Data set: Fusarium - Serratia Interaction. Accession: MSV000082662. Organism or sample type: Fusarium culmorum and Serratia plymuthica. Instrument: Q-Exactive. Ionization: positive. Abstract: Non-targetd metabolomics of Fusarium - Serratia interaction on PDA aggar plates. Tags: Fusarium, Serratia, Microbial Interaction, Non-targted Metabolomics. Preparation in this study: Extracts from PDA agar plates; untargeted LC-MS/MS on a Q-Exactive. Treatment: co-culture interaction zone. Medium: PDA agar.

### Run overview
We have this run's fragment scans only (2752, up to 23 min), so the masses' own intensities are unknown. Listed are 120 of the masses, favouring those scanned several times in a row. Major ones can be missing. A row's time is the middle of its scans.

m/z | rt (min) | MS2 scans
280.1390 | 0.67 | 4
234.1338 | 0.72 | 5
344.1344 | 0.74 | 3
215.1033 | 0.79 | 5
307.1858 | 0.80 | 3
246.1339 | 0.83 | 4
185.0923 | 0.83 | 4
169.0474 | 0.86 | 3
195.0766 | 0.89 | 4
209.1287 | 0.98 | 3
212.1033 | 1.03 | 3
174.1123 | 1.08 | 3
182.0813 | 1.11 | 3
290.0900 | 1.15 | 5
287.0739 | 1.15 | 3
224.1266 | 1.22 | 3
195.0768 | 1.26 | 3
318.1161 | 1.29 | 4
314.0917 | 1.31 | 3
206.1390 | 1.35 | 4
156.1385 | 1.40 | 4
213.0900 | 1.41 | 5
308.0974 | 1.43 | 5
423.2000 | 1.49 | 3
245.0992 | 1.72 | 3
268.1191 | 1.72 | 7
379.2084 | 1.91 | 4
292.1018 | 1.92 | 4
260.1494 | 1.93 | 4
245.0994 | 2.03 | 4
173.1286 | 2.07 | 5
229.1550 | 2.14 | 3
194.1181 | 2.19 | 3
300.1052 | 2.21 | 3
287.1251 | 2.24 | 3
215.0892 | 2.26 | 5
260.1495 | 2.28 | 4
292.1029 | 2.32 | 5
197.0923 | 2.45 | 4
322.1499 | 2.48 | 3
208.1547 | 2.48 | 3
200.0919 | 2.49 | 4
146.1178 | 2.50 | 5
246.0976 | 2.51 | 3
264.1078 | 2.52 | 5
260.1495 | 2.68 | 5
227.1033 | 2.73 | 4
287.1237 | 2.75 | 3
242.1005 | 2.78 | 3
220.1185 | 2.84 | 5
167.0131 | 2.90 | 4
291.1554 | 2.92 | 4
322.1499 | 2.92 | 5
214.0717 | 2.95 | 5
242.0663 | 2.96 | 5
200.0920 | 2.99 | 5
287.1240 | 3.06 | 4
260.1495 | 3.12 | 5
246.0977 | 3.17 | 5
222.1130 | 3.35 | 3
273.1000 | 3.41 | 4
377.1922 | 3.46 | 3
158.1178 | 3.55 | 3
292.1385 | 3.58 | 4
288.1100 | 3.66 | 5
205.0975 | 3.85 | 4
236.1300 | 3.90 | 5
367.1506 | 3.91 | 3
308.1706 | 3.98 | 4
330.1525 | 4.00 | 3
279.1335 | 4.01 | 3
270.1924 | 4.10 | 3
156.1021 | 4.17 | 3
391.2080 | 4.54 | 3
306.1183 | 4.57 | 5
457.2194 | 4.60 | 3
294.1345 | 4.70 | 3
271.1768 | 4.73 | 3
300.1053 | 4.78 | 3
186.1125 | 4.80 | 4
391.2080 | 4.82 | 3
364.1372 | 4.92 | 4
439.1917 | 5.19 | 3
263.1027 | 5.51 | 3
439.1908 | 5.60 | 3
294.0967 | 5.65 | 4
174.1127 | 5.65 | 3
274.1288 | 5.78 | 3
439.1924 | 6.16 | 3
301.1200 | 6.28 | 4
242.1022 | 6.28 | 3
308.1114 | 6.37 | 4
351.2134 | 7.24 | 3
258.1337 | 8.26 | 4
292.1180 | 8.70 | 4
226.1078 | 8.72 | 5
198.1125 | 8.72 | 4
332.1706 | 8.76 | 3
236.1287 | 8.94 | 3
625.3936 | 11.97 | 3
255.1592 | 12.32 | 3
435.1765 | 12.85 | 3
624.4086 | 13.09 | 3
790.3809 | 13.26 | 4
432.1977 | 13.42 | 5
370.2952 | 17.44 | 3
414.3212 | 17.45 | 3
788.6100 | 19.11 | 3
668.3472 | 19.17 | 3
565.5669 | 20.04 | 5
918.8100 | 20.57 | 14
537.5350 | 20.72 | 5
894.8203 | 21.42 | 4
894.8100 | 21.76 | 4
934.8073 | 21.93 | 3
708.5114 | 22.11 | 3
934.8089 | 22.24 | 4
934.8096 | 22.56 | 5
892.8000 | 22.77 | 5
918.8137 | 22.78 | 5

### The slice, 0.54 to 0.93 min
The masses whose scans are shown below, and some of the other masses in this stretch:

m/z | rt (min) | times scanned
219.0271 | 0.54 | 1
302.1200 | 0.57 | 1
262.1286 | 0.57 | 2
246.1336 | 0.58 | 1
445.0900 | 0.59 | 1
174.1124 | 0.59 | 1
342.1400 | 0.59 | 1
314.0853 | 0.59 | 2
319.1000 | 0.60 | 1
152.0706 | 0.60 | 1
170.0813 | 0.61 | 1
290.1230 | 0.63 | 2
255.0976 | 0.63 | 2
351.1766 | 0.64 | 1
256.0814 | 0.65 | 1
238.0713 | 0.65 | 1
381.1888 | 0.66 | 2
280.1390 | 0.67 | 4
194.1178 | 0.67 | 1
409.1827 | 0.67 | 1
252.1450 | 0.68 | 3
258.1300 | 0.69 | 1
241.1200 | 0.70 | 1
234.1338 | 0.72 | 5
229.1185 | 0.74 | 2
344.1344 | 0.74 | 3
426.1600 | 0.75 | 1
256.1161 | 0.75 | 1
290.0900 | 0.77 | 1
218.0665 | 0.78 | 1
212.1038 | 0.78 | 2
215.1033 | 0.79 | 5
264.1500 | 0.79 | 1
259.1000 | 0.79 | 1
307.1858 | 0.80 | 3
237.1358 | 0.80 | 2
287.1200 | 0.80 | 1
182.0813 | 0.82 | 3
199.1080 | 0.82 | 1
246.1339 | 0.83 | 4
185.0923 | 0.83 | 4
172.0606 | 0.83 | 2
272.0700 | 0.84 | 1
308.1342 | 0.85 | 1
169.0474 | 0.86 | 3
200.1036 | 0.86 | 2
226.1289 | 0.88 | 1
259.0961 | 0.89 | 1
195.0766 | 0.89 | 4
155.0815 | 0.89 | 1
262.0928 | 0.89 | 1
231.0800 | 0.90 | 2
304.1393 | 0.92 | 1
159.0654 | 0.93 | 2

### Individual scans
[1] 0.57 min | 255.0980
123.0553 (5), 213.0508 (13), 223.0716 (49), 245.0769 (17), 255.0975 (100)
Ion formula C11H15N2O5+; adduct and structure open. Confidence 1.00.
Peak assignments:
- m/z 255.0975 C11H15N2O5+ (precursor)
- m/z 223.0716 C10H11N2O4+ (loss of CH4O)
- m/z 213.0508 C8H9N2O5+ (loss of C3H6)
- m/z 123.0553 C6H7N2O+ (loss of C5H8O4)

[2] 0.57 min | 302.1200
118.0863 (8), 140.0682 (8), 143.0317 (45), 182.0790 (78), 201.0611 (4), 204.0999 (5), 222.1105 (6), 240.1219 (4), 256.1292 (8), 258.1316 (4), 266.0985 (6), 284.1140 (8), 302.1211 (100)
Ion C11H21NNaO7+, likely [M+Na]+ of C11H21NO7; structure open. Confidence 0.96.
Peak assignments:
- m/z 302.1211 C11H21NNaO7+ (precursor)
- m/z 258.1316 C10H21NNaO5+ (loss of CO2)
- m/z 240.1219 C10H19NNaO4+ (loss of CH2O3)
- m/z 222.1105 C10H17NNaO3+ (loss of CH4O4)
- m/z 182.0790 C7H13NNaO3+ (loss of C4H8O4)
- m/z 143.0317 C4H8NaO4+ (loss of C7H13NO3)
- m/z 140.0682 C5H11NNaO2+ (loss of C6H10O5)
- m/z 118.0863 C5H12NO2+ (loss of C6H9NaO5)
Chance of each structure for C11H21NO7 [M+Na]+:
- 0.13 CC(C)C(NC(C=O)C(O)C(O)C(O)CO)C(=O)O
- 0.05 N-(1-deoxy-fructopyranos-1-yl)-valine betaine, CC(C)C(NCC1(O)OCC(O)C(O)C1O)C(=O)O
- 0.82 other

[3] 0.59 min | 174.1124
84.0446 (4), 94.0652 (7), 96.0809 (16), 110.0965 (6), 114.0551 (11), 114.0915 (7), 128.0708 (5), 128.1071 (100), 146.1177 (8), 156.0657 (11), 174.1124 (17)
Ion formula C8H16NO3+; adduct and structure open. Confidence 1.00. Likely class: Carboxylic acids and derivatives.
Peak assignments:
- m/z 174.1124 C8H16NO3+ (precursor)
- m/z 146.1177 C7H16NO2+ (loss of CO)
- m/z 128.1071 C7H14NO+ (loss of CH2O2)
- m/z 128.0708 C6H10NO2+ (loss of C2H6O)
- m/z 114.0915 C6H12NO+ (loss of C2H4O2)
- m/z 114.0551 C5H8NO2+ (loss of C3H8O)
- m/z 110.0965 C7H12N+ (loss of CH2O2 + H2O)
- m/z 96.0809 C6H10N+ (loss of C2H6O3)
- m/z 94.0652 C6H8N+
- m/z 84.0446 C4H6NO+ (loss of C4H10O2)

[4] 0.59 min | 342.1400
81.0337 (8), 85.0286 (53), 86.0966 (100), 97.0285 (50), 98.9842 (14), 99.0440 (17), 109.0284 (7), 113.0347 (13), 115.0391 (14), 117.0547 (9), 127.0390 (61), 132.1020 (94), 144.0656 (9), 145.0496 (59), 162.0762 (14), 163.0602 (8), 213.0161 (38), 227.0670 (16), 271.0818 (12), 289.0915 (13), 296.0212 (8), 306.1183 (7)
Ion formula C12H24NO10+; adduct and structure open. Confidence 0.98.
Peak assignments:
- m/z 306.1183 C12H20NO8+ (loss of 2 H2O)
- m/z 289.0915 C12H17O8+ (loss of 2 H2O + NH3)
- m/z 271.0818 C12H15O7+
- m/z 163.0602 C6H11O5+ (loss of C6H13NO5)
- m/z 162.0762 C6H12NO4+ (loss of C6H12O6)
- m/z 145.0496 C6H9O4+ (loss of C6H15NO6)
- m/z 127.0390 C6H7O3+
- m/z 117.0547 C5H9O3+
- m/z 115.0391 C5H7O3+
- m/z 109.0284 C6H5O2+
- m/z 99.0440 C5H7O2+
- m/z 97.0285 C5H5O2+
- m/z 85.0286 C4H5O2+
- m/z 81.0337 C5H5O+

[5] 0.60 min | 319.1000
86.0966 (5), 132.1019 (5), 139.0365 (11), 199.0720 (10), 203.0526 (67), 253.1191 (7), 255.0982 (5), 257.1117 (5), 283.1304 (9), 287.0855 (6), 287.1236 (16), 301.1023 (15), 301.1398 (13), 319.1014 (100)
Ion C11H20NaO9+, likely [M+Na]+ of C11H20O9; structure open. This scan alone may not settle the call. Confidence 0.90.
Peak assignments:
- m/z 319.1014 C11H20NaO9+ (precursor)
- m/z 203.0526 C6H12NaO6+ (loss of C5H8O3)
- m/z 139.0365 C5H8NaO3+ (loss of C6H12O6)

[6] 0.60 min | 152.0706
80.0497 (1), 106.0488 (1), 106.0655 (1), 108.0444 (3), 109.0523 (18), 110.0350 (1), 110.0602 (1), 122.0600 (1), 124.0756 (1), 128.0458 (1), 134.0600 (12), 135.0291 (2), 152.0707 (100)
Ion formula C8H10NO2+; adduct and structure open. Confidence 1.00.
Peak assignments:
- m/z 152.0707 C8H10NO2+ (precursor)
- m/z 134.0600 C8H8NO+ (loss of H2O)
- m/z 124.0756 C7H10NO+ (loss of CO)
- m/z 122.0600 C7H8NO+ (loss of CH2O)
- m/z 110.0602 C6H8NO+ (loss of C2H2O)
- m/z 109.0523 C6H7NO+•
- m/z 108.0444 C6H6NO+ (loss of C2H4O)
- m/z 106.0655 C7H8N+ (loss of CH2O2)
- m/z 80.0497 C5H6N+ (loss of C3H4O2)

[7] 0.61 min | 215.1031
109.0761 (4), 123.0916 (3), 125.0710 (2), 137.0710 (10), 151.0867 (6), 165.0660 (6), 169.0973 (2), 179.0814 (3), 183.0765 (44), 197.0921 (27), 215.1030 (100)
Ion C9H15N2O4+, likely [M+H]+ of C9H14N2O4; structure open. Confidence 0.98.
Peak assignments:
- m/z 215.1030 C9H15N2O4+ (precursor)
- m/z 197.0921 C9H13N2O3+ (loss of H2O)
- m/z 183.0765 C8H11N2O3+ (loss of CH4O)
- m/z 179.0814 C9H11N2O2+ (loss of 2 H2O)
- m/z 169.0973 C8H13N2O2+ (loss of CH2O2)
- m/z 165.0660 C8H9N2O2+
- m/z 151.0867 C8H11N2O+ (loss of CH2O2 + H2O)
- m/z 137.0710 C7H9N2O+ (loss of C2H6O3)
- m/z 125.0710 C6H9N2O+ (loss of C3H6O3)
- m/z 123.0916 C7H11N2+ (loss of C2H4O4)
- m/z 109.0761 C6H9N2+ (loss of C3H6O4)

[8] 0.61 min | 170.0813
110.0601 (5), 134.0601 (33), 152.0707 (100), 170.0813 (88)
[M+H]+ of C8H11NO3, probably pyridoxine, Cc1ncc(CO)c(CO)c1O. Confidence 0.79. Likely class: Pyridines and derivatives.
Peak assignments:
- m/z 170.0813 C8H12NO3+ (precursor)
- m/z 152.0707 C8H10NO2+ (loss of H2O)
- m/z 134.0601 C8H8NO+ (loss of 2 H2O)
- m/z 110.0601 C6H8NO+ (loss of C2H4O2)
Chance of each structure for C8H11NO3 [M+H]+:
- 0.79 pyridoxine, Cc1ncc(CO)c(CO)c1O
- 0.21 other

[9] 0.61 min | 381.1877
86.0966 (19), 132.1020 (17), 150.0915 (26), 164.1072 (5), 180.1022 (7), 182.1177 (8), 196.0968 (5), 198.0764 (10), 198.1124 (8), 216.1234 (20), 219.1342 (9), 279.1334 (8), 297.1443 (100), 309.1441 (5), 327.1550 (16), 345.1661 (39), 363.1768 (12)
Ion C15H29N2O9+, likely [M+H]+ of C15H28N2O9; structure open. Confidence 0.95. Likely class: Carboxylic acids and derivatives.
Peak assignments:
- m/z 363.1768 C15H27N2O8+ (loss of H2O)
- m/z 345.1661 C15H25N2O7+ (loss of 2 H2O)
- m/z 327.1550 C15H23N2O6+ (loss of 3 H2O)
- m/z 309.1441 C15H21N2O5+
- m/z 297.1443 C14H21N2O5+
- m/z 279.1334 C14H19N2O4+
- m/z 219.1342 C9H19N2O4+ (loss of C6H10O5)
- m/z 216.1234 C10H18NO4+ (loss of C5H11NO5)
- m/z 198.1124 C10H16NO3+ (loss of C5H13NO6)
- m/z 198.0764 C9H12NO4+
- m/z 196.0968 C10H14NO3+
- m/z 182.1177 C10H16NO2+ (loss of C5H13NO7)
- m/z 180.1022 C10H14NO2+
- m/z 164.1072 C10H14NO+
- m/z 150.0915 C9H12NO+
- m/z 132.1020 C6H14NO2+
- m/z 86.0966 C5H12N+

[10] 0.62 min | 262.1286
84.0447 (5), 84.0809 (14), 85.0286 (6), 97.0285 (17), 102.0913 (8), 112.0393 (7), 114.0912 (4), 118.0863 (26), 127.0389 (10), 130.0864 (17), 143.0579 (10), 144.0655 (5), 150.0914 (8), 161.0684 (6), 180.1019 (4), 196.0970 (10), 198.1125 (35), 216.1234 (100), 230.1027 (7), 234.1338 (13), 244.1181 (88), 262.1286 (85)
Ion formula C11H20NO6+; adduct and structure open. Confidence 1.00. Likely class: Carboxylic acids and derivatives.
Peak assignments:
- m/z 262.1286 C11H20NO6+ (precursor)
- m/z 244.1181 C11H18NO5+ (loss of H2O)
- m/z 234.1338 C10H20NO5+ (loss of CO)
- m/z 230.1027 C10H16NO5+ (loss of CH4O)
- m/z 216.1234 C10H18NO4+ (loss of CH2O2)
- m/z 198.1125 C10H16NO3+ (loss of CH2O2 + H2O)
- m/z 196.0970 C10H14NO3+
- m/z 180.1019 C10H14NO2+
- m/z 150.0914 C9H12NO+
- m/z 144.0655 C6H10NO3+ (loss of C5H10O3)
- m/z 130.0864 C6H12NO2+ (loss of C5H8O4)
- m/z 127.0389 C6H7O3+ (loss of C5H13NO3)
- m/z 118.0863 C5H12NO2+ (loss of C6H8O4)
- m/z 114.0912 C6H12NO+ (loss of C5H8O5)
- m/z 112.0393 C5H6NO2+ (loss of C6H14O4)
- m/z 102.0913 C5H12NO+ (loss of C6H8O5)
- m/z 97.0285 C5H5O2+ (loss of C6H15NO4)
- m/z 85.0286 C4H5O2+ (loss of C7H15NO4)
- m/z 84.0809 C5H10N+ (loss of C6H10O6)
- m/z 84.0447 C4H6NO+ (loss of C7H14O5)

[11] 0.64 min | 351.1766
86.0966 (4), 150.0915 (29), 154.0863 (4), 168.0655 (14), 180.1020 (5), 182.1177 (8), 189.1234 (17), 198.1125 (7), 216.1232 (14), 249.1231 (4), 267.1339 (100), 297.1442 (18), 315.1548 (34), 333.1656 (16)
Ion C14H27N2O8+, likely [M+H]+ of C14H26N2O8; structure open. Confidence 0.97.
Peak assignments:
- m/z 333.1656 C14H25N2O7+ (loss of H2O)
- m/z 315.1548 C14H23N2O6+ (loss of 2 H2O)
- m/z 297.1442 C14H21N2O5+ (loss of 3 H2O)
- m/z 267.1339 C13H19N2O4+
- m/z 249.1231 C13H17N2O3+
- m/z 216.1232 C10H18NO4+ (loss of C4H9NO4)
- m/z 198.1125 C10H16NO3+ (loss of C4H11NO5)
- m/z 189.1234 C8H17N2O3+ (loss of C6H10O5)
- m/z 182.1177 C10H16NO2+ (loss of C4H11NO6)
- m/z 180.1020 C10H14NO2+
- m/z 168.0655 C8H10NO3+
- m/z 154.0863 C8H12NO2+ (loss of C6H15NO6)
- m/z 150.0915 C9H12NO+
- m/z 86.0966 C5H12N+

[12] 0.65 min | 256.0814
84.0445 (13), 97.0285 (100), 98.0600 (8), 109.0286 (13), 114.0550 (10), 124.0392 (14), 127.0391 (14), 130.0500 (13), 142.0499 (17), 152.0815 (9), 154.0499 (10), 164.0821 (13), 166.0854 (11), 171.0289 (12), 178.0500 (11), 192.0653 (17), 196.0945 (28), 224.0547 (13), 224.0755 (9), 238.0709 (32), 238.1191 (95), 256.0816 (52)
Ion formula C11H14NO6+; adduct and structure open. Confidence 0.98.
Peak assignments:
- m/z 256.0816 C11H14NO6+ (precursor)
- m/z 238.0709 C11H12NO5+ (loss of H2O)
- m/z 224.0547 C10H10NO5+ (loss of CH4O)
- m/z 192.0653 C10H10NO3+ (loss of CH2O2 + H2O)
- m/z 178.0500 C9H8NO3+ (loss of C2H6O3)
- m/z 171.0289 C7H7O5+ (loss of C4H7NO)
- m/z 166.0854 C9H12NO2+ (loss of C2H2O4)
- m/z 154.0499 C7H8NO3+ (loss of C4H6O3)
- m/z 142.0499 C6H8NO3+ (loss of C5H6O3)
- m/z 130.0500 C5H8NO3+ (loss of C6H6O3)
- m/z 127.0391 C6H7O3+ (loss of C5H7NO3)
- m/z 124.0392 C6H6NO2+ (loss of C5H8O4)
- m/z 114.0550 C5H8NO2+ (loss of C6H6O4)
- m/z 109.0286 C6H5O2+ (loss of C5H9NO4)
- m/z 98.0600 C5H8NO+ (loss of C6H6O5)
- m/z 97.0285 C5H5O2+ (loss of C6H9NO4)
- m/z 84.0445 C4H6NO+ (loss of C7H8O5)

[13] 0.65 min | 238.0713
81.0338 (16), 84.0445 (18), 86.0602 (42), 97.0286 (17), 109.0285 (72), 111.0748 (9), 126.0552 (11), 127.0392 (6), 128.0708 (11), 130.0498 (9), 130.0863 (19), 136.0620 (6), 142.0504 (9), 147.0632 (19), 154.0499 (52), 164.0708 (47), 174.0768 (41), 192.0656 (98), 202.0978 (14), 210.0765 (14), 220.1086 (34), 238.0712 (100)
Ion formula C11H12NO5+; adduct and structure open. Confidence 0.99.
Peak assignments:
- m/z 238.0712 C11H12NO5+ (precursor)
- m/z 210.0765 C10H12NO4+ (loss of CO)
- m/z 192.0656 C10H10NO3+ (loss of CH2O2)
- m/z 164.0708 C9H10NO2+ (loss of C2H2O3)
- m/z 154.0499 C7H8NO3+ (loss of C4H4O2)
- m/z 142.0504 C6H8NO3+ (loss of C5H4O2)
- m/z 130.0498 C5H8NO3+ (loss of C6H4O2)
- m/z 127.0392 C6H7O3+ (loss of C5H5NO2)
- m/z 126.0552 C6H8NO2+ (loss of C5H4O3)
- m/z 109.0285 C6H5O2+ (loss of C5H7NO3)
- m/z 97.0286 C5H5O2+ (loss of C6H7NO3)
- m/z 86.0602 C4H8NO+ (loss of C7H4O4)
- m/z 84.0445 C4H6NO+ (loss of C7H6O4)
- m/z 81.0338 C5H5O+ (loss of C6H7NO4)

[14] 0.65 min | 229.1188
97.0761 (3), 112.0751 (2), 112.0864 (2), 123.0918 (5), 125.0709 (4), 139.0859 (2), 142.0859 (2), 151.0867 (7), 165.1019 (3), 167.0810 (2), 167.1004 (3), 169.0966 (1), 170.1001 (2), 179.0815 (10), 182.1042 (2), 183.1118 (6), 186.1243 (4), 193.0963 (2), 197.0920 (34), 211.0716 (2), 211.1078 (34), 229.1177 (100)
Ion C10H17N2O4+, likely [M+H]+ of C10H16N2O4; structure open. Confidence 0.82.
Peak assignments:
- m/z 229.1177 C10H17N2O4+ (precursor)
- m/z 211.1078 C10H15N2O3+ (loss of H2O)
- m/z 197.0920 C9H13N2O3+ (loss of CH4O)
- m/z 179.0815 C9H11N2O2+
- m/z 169.0966 C8H13N2O2+ (loss of C2H4O2)
- m/z 167.0810 C8H11N2O2+ (loss of C2H6O2)
- m/z 165.1019 C9H13N2O+ (loss of CH2O2 + H2O)
- m/z 151.0867 C8H11N2O+ (loss of C2H6O3)
- m/z 142.0859 C7H12NO2+ (loss of C3H5NO2)
- m/z 139.0859 C7H11N2O+ (loss of C3H6O3)
- m/z 125.0709 C6H9N2O+ (loss of C4H8O3)
- m/z 123.0918 C7H11N2+ (loss of C3H6O4)
- m/z 112.0751 C6H10NO+ (loss of C4H7NO3)
- m/z 97.0761 C5H9N2+ (loss of C5H8O4)

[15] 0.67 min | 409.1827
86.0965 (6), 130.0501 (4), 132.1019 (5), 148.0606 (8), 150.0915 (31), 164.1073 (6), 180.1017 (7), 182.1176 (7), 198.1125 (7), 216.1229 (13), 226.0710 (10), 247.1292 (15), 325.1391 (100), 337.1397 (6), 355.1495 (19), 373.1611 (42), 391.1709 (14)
Ion C16H29N2O10+, likely [M+H]+ of C16H28N2O10; structure open. Confidence 0.97. Likely class: Carboxylic acids and derivatives.
Peak assignments:
- m/z 391.1709 C16H27N2O9+ (loss of H2O)
- m/z 373.1611 C16H25N2O8+ (loss of 2 H2O)
- m/z 355.1495 C16H23N2O7+ (loss of 3 H2O)
- m/z 337.1397 C16H21N2O6+
- m/z 325.1391 C15H21N2O6+
- m/z 247.1292 C10H19N2O5+ (loss of C6H10O5)
- m/z 216.1229 C10H18NO4+ (loss of C6H11NO6)
- m/z 198.1125 C10H16NO3+
- m/z 182.1176 C10H16NO2+
- m/z 180.1017 C10H14NO2+
- m/z 164.1073 C10H14NO+
- m/z 150.0915 C9H12NO+
- m/z 148.0606 C5H10NO4+
- m/z 132.1019 C6H14NO2+
- m/z 130.0501 C5H8NO3+
- m/z 86.0965 C5H12N+
Chance of each structure for C16H28N2O10 [M+H]+:
- 0.11 N-(1-deoxyfructos-1-yl)-valyl-glutamate, CC(C)C(NCC1(O)OCC(O)C(O)C1O)C(=O)NC(CCC(=O)O)C(=O)O
- 0.03 N-(1-deoxyfructos-1-yl)-isoleucyl-aspartate, CCC(C)C(NCC1(O)OCC(O)C(O)C1O)C(=O)NC(CC(=O)O)C(=O)O
- 0.03 CC(C)C(NCC(=O)C(O)C(O)C(O)CO)C(=O)NC(CCC(=O)O)C(=O)O (in silico)
- 0.83 other

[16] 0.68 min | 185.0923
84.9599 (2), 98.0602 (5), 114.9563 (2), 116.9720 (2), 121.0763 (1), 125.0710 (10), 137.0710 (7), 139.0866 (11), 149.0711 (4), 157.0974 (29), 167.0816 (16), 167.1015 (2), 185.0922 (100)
Ion formula C8H13N2O3+; adduct and structure open. Confidence 0.99.
Peak assignments:
- m/z 185.0922 C8H13N2O3+ (precursor)
- m/z 167.0816 C8H11N2O2+ (loss of H2O)
- m/z 157.0974 C7H13N2O2+ (loss of CO)
- m/z 149.0711 C8H9N2O+ (loss of 2 H2O)
- m/z 139.0866 C7H11N2O+ (loss of CH2O2)
- m/z 137.0710 C7H9N2O+ (loss of CH4O2)
- m/z 125.0710 C6H9N2O+ (loss of C2H4O2)
- m/z 121.0763 C7H9N2+ (loss of CH2O2 + H2O)
- m/z 98.0602 C5H8NO+ (loss of C3H5NO2)

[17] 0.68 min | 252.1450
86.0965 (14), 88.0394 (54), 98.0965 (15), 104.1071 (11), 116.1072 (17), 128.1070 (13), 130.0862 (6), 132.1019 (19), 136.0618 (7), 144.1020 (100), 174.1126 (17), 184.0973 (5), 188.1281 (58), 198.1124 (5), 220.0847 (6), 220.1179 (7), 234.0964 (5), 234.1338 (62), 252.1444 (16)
Ion C10H22NO6+, likely [M+H]+ of C10H21NO6; structure open. Confidence 0.99. Likely class: Carboxylic acids and derivatives.
Peak assignments:
- m/z 252.1444 C10H22NO6+ (precursor)
- m/z 234.1338 C10H20NO5+ (loss of H2O)
- m/z 220.1179 C9H18NO5+ (loss of CH4O)
- m/z 198.1124 C10H16NO3+ (loss of 3 H2O)
- m/z 188.1281 C9H18NO3+ (loss of CH2O2 + H2O)
- m/z 184.0973 C9H14NO3+
- m/z 174.1126 C8H16NO3+ (loss of C2H6O3)
- m/z 144.1020 C7H14NO2+ (loss of C3H8O4)
- m/z 132.1019 C6H14NO2+ (loss of C4H8O4)
- m/z 130.0862 C6H12NO2+ (loss of C4H10O4)
- m/z 128.1070 C7H14NO+ (loss of C3H8O5)
- m/z 116.1072 C6H14NO+ (loss of C4H8O5)
- m/z 104.1071 C5H14NO+ (loss of C5H8O5)
- m/z 98.0965 C6H12N+ (loss of C4H10O6)
- m/z 88.0394 C3H6NO2+ (loss of C7H16O4)
- m/z 86.0965 C5H12N+ (loss of C5H10O6)

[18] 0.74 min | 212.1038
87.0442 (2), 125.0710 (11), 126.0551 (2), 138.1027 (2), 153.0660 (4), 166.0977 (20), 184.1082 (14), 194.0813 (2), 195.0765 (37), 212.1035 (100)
Ion C9H14N3O3+, likely [M+H]+ of C9H13N3O3; structure open. Confidence 0.72. Likely class: Carboxylic acids and derivatives.
Peak assignments:
- m/z 212.1035 C9H14N3O3+ (precursor)
- m/z 195.0765 C9H11N2O3+ (loss of NH3)
- m/z 184.1082 C8H14N3O2+ (loss of CO)
- m/z 166.0977 C8H12N3O+ (loss of CH2O2)
- m/z 153.0660 C7H9N2O2+ (loss of C2H5NO)
- m/z 138.1027 C7H12N3+ (loss of C2H2O3)
- m/z 126.0551 C6H8NO2+ (loss of C3H6N2O)
- m/z 125.0710 C6H9N2O+ (loss of C3H5NO2)
- m/z 87.0442 C4H7O2+ (loss of C5H7N3O)

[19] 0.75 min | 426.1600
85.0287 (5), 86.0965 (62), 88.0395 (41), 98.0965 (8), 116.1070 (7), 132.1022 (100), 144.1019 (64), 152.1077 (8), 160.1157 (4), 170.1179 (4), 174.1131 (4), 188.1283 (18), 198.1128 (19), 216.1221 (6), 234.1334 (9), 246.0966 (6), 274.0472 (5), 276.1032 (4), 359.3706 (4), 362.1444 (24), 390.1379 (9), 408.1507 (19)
The ion is best explained as C16H28NO12+.
Peak assignments:
- m/z 408.1507 C16H26NO11+ (loss of H2O)
- m/z 390.1379 C16H24NO10+ (loss of 2 H2O)
- m/z 362.1444 C15H24NO9+ (loss of CH2O2 + H2O)
- m/z 246.0966 C10H16NO6+ (loss of C6H12O6)
- m/z 234.1334 C10H20NO5+ (loss of C6H8O7)
- m/z 198.1128 C10H16NO3+
- m/z 188.1283 C9H18NO3+
- m/z 174.1131 C8H16NO3+
- m/z 170.1179 C9H16NO2+
- m/z 152.1077 C9H14NO+
- m/z 144.1019 C7H14NO2+
- m/z 132.1022 C6H14NO2+
- m/z 116.1070 C6H14NO+
- m/z 98.0965 C6H12N+
- m/z 88.0395 C3H6NO2+
- m/z 86.0965 C5H12N+
- m/z 85.0287 C4H5O2+

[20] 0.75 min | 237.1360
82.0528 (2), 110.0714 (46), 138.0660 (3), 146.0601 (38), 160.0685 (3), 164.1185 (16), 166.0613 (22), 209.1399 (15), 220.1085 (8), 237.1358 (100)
Ion formula C11H17N4O2+; adduct and structure open. Confidence 1.00. Likely class: Carboxylic acids and derivatives.
Peak assignments:
- m/z 237.1358 C11H17N4O2+ (precursor)
- m/z 220.1085 C11H14N3O2+ (loss of NH3)
- m/z 209.1399 C10H17N4O+ (loss of CO)
- m/z 166.0613 C7H8N3O2+ (loss of C4H9N)
- m/z 164.1185 C9H14N3+ (loss of C2H3NO2)
- m/z 146.0601 C9H8NO+ (loss of C2H9N3O)
- m/z 138.0660 C6H8N3O+ (loss of C5H9NO)
- m/z 110.0714 C5H8N3+ (loss of C6H9NO2)

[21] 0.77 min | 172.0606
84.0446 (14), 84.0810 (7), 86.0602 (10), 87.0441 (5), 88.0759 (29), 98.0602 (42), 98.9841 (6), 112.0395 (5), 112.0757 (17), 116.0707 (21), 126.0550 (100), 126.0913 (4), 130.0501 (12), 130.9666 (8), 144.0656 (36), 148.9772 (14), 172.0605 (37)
Ion formula C7H10NO4+; adduct and structure open. Confidence 1.00.
Peak assignments:
- m/z 172.0605 C7H10NO4+ (precursor)
- m/z 144.0656 C6H10NO3+ (loss of CO)
- m/z 130.0501 C5H8NO3+ (loss of C2H2O)
- m/z 126.0550 C6H8NO2+ (loss of CH2O2)
- m/z 116.0707 C5H10NO2+ (loss of C2O2)
- m/z 112.0395 C5H6NO2+ (loss of C2H4O2)
- m/z 98.0602 C5H8NO+ (loss of C2H2O3)
- m/z 88.0759 C4H10NO+ (loss of C3O3)
- m/z 87.0441 C4H7O2+ (loss of C3H3NO2)
- m/z 86.0602 C4H8NO+ (loss of C3H2O3)
- m/z 84.0810 C5H10N+ (loss of C2O4)
- m/z 84.0446 C4H6NO+ (loss of C3H4O3)

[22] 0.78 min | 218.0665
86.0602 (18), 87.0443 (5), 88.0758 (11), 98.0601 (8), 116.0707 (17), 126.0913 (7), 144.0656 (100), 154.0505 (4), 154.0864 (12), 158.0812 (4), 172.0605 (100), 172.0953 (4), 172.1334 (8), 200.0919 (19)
Ion C8H12NO6+, likely [M+H]+ of C8H11NO6; structure open. Confidence 0.97. Likely class: Carboxylic acids and derivatives.
Peak assignments:
- m/z 172.0605 C7H10NO4+ (loss of CH2O2)
- m/z 154.0505 C7H8NO3+ (loss of CH2O2 + H2O)
- m/z 144.0656 C6H10NO3+ (loss of C2H2O3)
- m/z 116.0707 C5H10NO2+ (loss of C3H2O4)
- m/z 98.0601 C5H8NO+ (loss of C3H4O5)
- m/z 88.0758 C4H10NO+ (loss of C4H2O5)
- m/z 87.0443 C4H7O2+ (loss of C4H5NO4)
- m/z 86.0602 C4H8NO+ (loss of C4H4O5)

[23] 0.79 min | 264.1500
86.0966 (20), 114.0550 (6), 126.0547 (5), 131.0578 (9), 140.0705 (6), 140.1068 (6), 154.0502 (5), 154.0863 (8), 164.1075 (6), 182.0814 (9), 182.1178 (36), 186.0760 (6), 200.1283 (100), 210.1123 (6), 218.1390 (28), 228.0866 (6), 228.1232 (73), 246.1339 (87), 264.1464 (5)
Fragments with one fitting formula: 86.0966 C5H12N+. Commonly read as 86.0966 (leucine or isoleucine immonium), though other structures fit. No confident formula. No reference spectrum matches.

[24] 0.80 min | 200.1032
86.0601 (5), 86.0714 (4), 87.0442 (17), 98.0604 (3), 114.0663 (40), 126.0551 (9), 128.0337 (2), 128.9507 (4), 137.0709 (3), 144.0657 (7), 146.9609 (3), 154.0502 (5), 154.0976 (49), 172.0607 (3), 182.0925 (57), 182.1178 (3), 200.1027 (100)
Ion C8H14N3O3+, likely [M+H]+ of C8H13N3O3; structure open. Confidence 0.91. Likely class: Carboxylic acids and derivatives.
Peak assignments:
- m/z 200.1027 C8H14N3O3+ (precursor)
- m/z 182.0925 C8H12N3O2+ (loss of H2O)
- m/z 154.0976 C7H12N3O+ (loss of CH2O2)
- m/z 154.0502 C7H8NO3+ (loss of CH6N2)
- m/z 144.0657 C6H10NO3+ (loss of C2H4N2)
- m/z 137.0709 C7H9N2O+ (loss of CH5NO2)
- m/z 128.0337 C5H6NO3+ (loss of C3H8N2)
- m/z 126.0551 C6H8NO2+ (loss of C2H6N2O)
- m/z 114.0663 C4H8N3O+ (loss of C4H6O2)
- m/z 98.0604 C5H8NO+ (loss of C3H6N2O2)
- m/z 87.0442 C4H7O2+ (loss of C4H7N3O)
- m/z 86.0714 C3H8N3+ (loss of C5H6O3)
- m/z 86.0601 C4H8NO+ (loss of C4H6N2O2)
Chance of each structure for C8H13N3O3 [M+H]+:
- 0.41 4-(2-imino-3-methyl-5-oxoimidazolidin-1-yl)butanoic acid, CN1CC(=O)N(CCCC(=O)O)C1=N
- 0.05 CN1CC(=O)NC1=NCCCC(=O)O (in silico)
- 0.54 other

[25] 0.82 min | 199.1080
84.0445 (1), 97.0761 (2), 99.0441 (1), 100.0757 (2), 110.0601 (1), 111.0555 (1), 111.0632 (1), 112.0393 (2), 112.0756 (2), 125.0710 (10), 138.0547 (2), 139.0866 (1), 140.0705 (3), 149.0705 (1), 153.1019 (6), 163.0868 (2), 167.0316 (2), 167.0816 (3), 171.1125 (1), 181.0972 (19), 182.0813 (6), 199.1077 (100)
Ion formula C9H15N2O3+; adduct and structure open. Confidence 0.98.
Peak assignments:
- m/z 199.1077 C9H15N2O3+ (precursor)
- m/z 182.0813 C9H12NO3+ (loss of NH3)
- m/z 181.0972 C9H13N2O2+ (loss of H2O)
- m/z 171.1125 C8H15N2O2+ (loss of CO)
- m/z 167.0816 C8H11N2O2+ (loss of CH4O)
- m/z 163.0868 C9H11N2O+ (loss of 2 H2O)
- m/z 153.1019 C8H13N2O+ (loss of CH2O2)
- m/z 149.0705 C8H9N2O+
- m/z 140.0705 C7H10NO2+ (loss of C2H5NO)
- m/z 139.0866 C7H11N2O+ (loss of C2H4O2)
- m/z 138.0547 C7H8NO2+ (loss of C2H7NO)
- m/z 125.0710 C6H9N2O+ (loss of C3H6O2)
- m/z 112.0756 C6H10NO+ (loss of C3H5NO2)
- m/z 112.0393 C5H6NO2+ (loss of C4H9NO)
- m/z 111.0555 C5H7N2O+ (loss of C4H8O2)
- m/z 110.0601 C6H8NO+ (loss of C3H7NO2)
- m/z 100.0757 C5H10NO+ (loss of C4H5NO2)
- m/z 99.0441 C5H7O2+ (loss of C4H8N2O)
- m/z 97.0761 C5H9N2+ (loss of C4H6O3)
- m/z 84.0445 C4H6NO+ (loss of C5H9NO2)

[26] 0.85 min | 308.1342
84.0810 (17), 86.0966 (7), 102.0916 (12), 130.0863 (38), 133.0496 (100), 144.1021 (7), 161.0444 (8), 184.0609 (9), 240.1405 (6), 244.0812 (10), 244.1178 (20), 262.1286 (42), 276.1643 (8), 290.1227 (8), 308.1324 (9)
Ion C12H22NO8+, likely [M+H]+ of C12H21NO8; structure open. Confidence 0.91. Likely class: Carboxylic acids and derivatives.
Peak assignments:
- m/z 308.1324 C12H22NO8+ (precursor)
- m/z 290.1227 C12H20NO7+ (loss of H2O)
- m/z 262.1286 C11H20NO6+ (loss of CH2O2)
- m/z 244.1178 C11H18NO5+ (loss of CH2O2 + H2O)
- m/z 244.0812 C10H14NO6+
- m/z 161.0444 C6H9O5+ (loss of C6H13NO3)
- m/z 144.1021 C7H14NO2+ (loss of C5H8O6)
- m/z 133.0496 C5H9O4+ (loss of C7H13NO4)
- m/z 130.0863 C6H12NO2+ (loss of C6H10O6)
- m/z 102.0916 C5H12NO+
- m/z 86.0966 C5H12N+
- m/z 84.0810 C5H10N+

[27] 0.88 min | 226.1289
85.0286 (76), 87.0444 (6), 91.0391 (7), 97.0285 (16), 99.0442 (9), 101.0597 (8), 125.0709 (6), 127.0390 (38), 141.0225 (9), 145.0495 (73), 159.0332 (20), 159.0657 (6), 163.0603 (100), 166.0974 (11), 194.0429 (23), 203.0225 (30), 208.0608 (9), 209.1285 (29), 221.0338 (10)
Ion C8H20NO6+, likely [M+NH4]+ of C8H16O6; structure open. Confidence 0.99. Likely class: Organooxygen compounds.
Peak assignments:
- m/z 163.0603 C6H11O5+
- m/z 159.0657 C7H11O4+
- m/z 145.0495 C6H9O4+
- m/z 127.0390 C6H7O3+
- m/z 101.0597 C5H9O2+
- m/z 99.0442 C5H7O2+
- m/z 97.0285 C5H5O2+
- m/z 91.0391 C3H7O3+ (loss of C5H13NO3)
- m/z 87.0444 C4H7O2+
- m/z 85.0286 C4H5O2+
Chance of each structure for C8H16O6 [M+NH4]+:
- 0.35 Eleutheroside C, CCOC1OC(CO)C(O)C(O)C1O
- 0.65 other

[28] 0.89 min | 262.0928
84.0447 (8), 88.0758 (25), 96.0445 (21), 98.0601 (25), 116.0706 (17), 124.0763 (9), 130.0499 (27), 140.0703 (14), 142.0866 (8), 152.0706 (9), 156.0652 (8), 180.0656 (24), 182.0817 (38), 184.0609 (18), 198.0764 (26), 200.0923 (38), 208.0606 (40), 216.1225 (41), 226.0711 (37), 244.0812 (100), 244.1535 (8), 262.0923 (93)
Ion C10H16NO7+, likely [M+H]+ of C10H15NO7; structure open. Confidence 0.71.
Peak assignments:
- m/z 262.0923 C10H16NO7+ (precursor)
- m/z 244.0812 C10H14NO6+ (loss of H2O)
- m/z 226.0711 C10H12NO5+ (loss of 2 H2O)
- m/z 208.0606 C10H10NO4+ (loss of 3 H2O)
- m/z 200.0923 C9H14NO4+ (loss of CH2O3)
- m/z 198.0764 C9H12NO4+ (loss of CH2O2 + H2O)
- m/z 184.0609 C8H10NO4+ (loss of C2H6O3)
- m/z 182.0817 C9H12NO3+ (loss of CH4O4)
- m/z 180.0656 C9H10NO3+
- m/z 156.0652 C7H10NO3+ (loss of C3H6O4)
- m/z 152.0706 C8H10NO2+ (loss of C2H6O5)
- m/z 142.0866 C7H12NO2+ (loss of C3H4O5)
- m/z 140.0703 C7H10NO2+ (loss of C3H6O5)
- m/z 130.0499 C5H8NO3+ (loss of C5H8O4)
- m/z 124.0763 C7H10NO+ (loss of C3H6O6)
- m/z 116.0706 C5H10NO2+ (loss of C5H6O5)
- m/z 98.0601 C5H8NO+ (loss of C5H8O6)
- m/z 96.0445 C5H6NO+ (loss of C5H10O6)
- m/z 88.0758 C4H10NO+ (loss of C6H6O6)
- m/z 84.0447 C4H6NO+ (loss of C6H10O6)

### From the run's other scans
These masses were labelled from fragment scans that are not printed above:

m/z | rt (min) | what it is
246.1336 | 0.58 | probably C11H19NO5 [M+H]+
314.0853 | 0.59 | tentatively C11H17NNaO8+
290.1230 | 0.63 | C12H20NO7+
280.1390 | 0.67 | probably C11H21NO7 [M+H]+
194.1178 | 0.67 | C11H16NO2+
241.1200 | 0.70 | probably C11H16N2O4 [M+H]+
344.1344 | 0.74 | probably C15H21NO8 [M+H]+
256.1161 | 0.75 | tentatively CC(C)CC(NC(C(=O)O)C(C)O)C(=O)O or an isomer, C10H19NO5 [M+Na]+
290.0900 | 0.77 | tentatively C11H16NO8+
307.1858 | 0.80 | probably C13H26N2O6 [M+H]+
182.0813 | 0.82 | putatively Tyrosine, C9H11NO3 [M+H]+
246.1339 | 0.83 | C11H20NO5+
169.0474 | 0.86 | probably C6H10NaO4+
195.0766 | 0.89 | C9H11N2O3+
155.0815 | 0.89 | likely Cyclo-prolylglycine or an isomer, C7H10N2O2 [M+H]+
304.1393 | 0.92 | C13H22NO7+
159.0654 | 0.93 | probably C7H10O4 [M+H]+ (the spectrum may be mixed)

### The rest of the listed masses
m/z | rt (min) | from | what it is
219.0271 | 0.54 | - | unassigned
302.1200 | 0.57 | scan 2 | probably C11H21NO7 [M+Na]+
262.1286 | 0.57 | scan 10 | C11H20NO6+
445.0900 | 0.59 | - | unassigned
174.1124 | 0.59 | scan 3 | C8H16NO3+
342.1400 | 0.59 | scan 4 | C12H24NO10+
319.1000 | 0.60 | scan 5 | probably C11H20O9 [M+Na]+
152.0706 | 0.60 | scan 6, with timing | probably [M+H-H2O]+ of the molecule that gives 170.0813 (likely pyridoxine)
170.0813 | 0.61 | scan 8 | likely pyridoxine, C8H11NO3 [M+H]+
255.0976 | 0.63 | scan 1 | C11H15N2O5+
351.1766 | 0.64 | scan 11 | probably C14H26N2O8 [M+H]+
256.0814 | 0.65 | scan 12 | C11H14NO6+
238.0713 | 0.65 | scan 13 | C11H12NO5+
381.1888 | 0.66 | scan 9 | probably C15H28N2O9 [M+H]+
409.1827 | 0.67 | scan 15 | probably C16H28N2O10 [M+H]+
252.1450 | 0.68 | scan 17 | probably C10H21NO6 [M+H]+
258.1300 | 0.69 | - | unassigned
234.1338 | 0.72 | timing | probably [M+H]+ of the molecule that gives 256.1161 (tentatively CC(C)CC(NC(C(=O)O)C(C)O)C(=O)O or an isomer)
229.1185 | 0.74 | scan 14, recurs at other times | probably C10H16N2O4 [M+H]+ (perhaps background, or a peak's tail)
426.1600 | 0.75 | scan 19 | C16H28NO12+
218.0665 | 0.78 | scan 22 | probably C8H11NO6 [M+H]+
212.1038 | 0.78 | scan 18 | probably C9H13N3O3 [M+H]+
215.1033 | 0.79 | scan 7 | probably C9H14N2O4 [M+H]+
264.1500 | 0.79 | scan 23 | unassigned
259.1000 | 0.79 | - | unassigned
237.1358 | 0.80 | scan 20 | C11H17N4O2+
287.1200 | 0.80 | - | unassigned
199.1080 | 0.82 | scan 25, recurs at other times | C9H15N2O3+ (perhaps background, or a peak's tail)
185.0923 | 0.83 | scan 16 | C8H13N2O3+
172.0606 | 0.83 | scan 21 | C7H10NO4+
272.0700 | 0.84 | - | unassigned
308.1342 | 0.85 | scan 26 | probably C12H21NO8 [M+H]+
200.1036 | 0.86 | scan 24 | probably C8H13N3O3 [M+H]+
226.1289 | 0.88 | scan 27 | probably C8H16O6 [M+NH4]+
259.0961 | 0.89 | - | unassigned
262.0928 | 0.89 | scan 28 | probably C10H15NO7 [M+H]+
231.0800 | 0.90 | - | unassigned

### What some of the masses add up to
- At 0.61 min, 2 masses probably come from one molecule, likely pyridoxine (C8H11NO3): 170.0813 [M+H]+ and 152.0706 [M+H-H2O]+.
- At 0.75 min, 2 masses probably come from one molecule, tentatively CC(C)CC(NC(C(=O)O)C(C)O)C(=O)O or an isomer (C10H19NO5): 256.1161 [M+Na]+ and 234.1338 [M+H]+.